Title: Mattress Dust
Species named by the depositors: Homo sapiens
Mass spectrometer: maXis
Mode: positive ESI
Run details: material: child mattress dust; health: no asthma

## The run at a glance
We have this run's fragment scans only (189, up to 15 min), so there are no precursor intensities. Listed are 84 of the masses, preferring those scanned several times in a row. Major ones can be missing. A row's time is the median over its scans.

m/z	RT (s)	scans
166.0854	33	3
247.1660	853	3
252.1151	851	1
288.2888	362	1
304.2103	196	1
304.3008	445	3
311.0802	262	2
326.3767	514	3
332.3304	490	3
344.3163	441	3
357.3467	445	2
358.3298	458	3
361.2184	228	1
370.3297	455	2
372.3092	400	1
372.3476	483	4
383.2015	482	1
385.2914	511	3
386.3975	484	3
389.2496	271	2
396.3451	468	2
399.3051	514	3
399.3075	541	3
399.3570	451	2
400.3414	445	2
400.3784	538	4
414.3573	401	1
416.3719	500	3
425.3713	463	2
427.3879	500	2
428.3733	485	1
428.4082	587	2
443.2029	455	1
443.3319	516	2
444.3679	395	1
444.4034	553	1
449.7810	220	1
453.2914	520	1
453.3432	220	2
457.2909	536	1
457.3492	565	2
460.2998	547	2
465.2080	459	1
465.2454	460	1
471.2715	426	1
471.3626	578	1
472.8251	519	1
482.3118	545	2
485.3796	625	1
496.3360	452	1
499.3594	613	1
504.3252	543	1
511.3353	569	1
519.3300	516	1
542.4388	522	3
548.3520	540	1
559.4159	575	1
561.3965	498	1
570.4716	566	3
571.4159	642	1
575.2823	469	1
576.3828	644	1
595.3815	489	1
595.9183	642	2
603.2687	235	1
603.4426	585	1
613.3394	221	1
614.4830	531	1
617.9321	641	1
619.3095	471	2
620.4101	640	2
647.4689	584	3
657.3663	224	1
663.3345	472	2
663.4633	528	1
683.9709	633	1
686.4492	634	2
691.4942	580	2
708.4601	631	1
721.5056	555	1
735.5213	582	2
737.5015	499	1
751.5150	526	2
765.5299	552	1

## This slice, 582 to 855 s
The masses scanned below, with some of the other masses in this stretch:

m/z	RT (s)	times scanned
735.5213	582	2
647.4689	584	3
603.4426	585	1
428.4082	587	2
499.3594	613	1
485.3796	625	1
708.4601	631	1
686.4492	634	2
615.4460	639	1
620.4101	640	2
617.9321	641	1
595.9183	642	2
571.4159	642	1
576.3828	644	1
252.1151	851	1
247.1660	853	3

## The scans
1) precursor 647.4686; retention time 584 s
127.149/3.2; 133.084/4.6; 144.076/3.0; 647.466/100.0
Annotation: Tentative composition C33H68NaO10+. This ion alone may not settle the call.

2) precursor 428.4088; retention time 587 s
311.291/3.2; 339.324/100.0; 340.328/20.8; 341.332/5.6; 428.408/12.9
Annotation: Ion C26H54NO3+, likely [M]+ of C26H54NO3; structure open. Confidence 0.81.
Ranked candidates for C26H54NO3 [M]+: CCCCCCCCCCCCCCCCCCCC(=O)OCC[N+](C)(C)CCO (in silico) (17%) | something else (83%)
Peaks: m/z 428.408 C26H54NO3+ precursor | m/z 339.324 C22H43O2+ loss of C4H11NO

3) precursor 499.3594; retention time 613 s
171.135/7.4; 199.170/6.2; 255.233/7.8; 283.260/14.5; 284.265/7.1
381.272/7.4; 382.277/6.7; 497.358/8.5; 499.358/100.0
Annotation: Ion C26H52NaO7+, likely [M+Na]+ of C26H52O7; structure open. Confidence 0.73. Class: Fatty Acyls. This scan alone may not settle the call.
Ranked candidates for C26H52O7 [M+Na]+: CCCCCCCCCCCCCCCC(=O)OCCOCCOCCOCCOCCO (33%) | CCCCCCCCOCCOCCOCCOCCOCCOC(=O)CCCCCCC (5%) | something else (62%)
Peaks: m/z 499.358 C26H52NaO7+ precursor | m/z 283.260 C18H35O2+ | m/z 255.233 C16H31O2+ | m/z 199.170 C12H23O2+

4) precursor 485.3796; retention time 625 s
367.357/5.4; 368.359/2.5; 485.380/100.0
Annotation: Ion C26H54NaO6+, likely [M+Na]+ of C26H54O6; structure open. This ion alone may not settle the call. Confidence 0.91.
Peaks: m/z 485.380 C26H54NaO6+ precursor | m/z 367.357 C24H47O2+

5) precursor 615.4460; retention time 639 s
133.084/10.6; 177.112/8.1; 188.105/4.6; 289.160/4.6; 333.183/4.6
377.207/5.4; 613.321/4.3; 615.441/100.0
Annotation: Ion C32H64NaO9+, likely [M+Na]+ of C32H64O9; structure open. This ion alone may not settle the call. Confidence 0.82.

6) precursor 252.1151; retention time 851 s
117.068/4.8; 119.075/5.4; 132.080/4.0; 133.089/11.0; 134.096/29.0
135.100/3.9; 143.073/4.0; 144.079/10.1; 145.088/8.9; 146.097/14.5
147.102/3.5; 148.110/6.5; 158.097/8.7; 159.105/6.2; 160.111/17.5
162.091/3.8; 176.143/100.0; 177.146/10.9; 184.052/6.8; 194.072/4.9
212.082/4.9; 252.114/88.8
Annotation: Candidate ion formulas, none certain: C14H19ClNO+ 0.31; C12H18N3OS+ 0.14. By mass alone: 146.097 C10H12N+.

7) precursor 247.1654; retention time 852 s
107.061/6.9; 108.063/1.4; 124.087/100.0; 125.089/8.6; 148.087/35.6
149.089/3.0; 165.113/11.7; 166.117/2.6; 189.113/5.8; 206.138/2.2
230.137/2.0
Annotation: Tentative composition C12H19N6+. Confidence 0.74.
Peaks: m/z 189.113 C10H13N4+ loss of C2H6N2 | m/z 165.113 C8H13N4+ loss of C4H6N2 | m/z 148.087 C8H10N3+ loss of C4H9N3 | m/z 124.087 C6H10N3+ | m/z 107.061 C6H7N2+

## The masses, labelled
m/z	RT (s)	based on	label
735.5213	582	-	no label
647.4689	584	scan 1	tentatively C33H68NaO10+
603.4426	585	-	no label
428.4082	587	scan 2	probably C26H54NO3 [M]+
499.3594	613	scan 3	probably C26H52O7 [M+Na]+
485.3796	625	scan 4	probably C26H54O6 [M+Na]+
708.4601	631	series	likely a PEG-type polymer or detergent, in a series with steps of C2H4O
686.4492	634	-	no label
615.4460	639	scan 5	probably C32H64O9 [M+Na]+
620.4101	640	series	likely a PEG-type polymer or detergent, in a series with steps of C2H4O
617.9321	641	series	likely a PEG-type polymer or detergent, in a series with steps of C2H4O
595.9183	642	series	likely a PEG-type polymer or detergent, in a series with steps of C2H4O
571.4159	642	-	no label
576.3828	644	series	likely a PEG-type polymer or detergent, in a series with steps of C2H4O
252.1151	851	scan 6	no label
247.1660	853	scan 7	tentatively C12H19N6+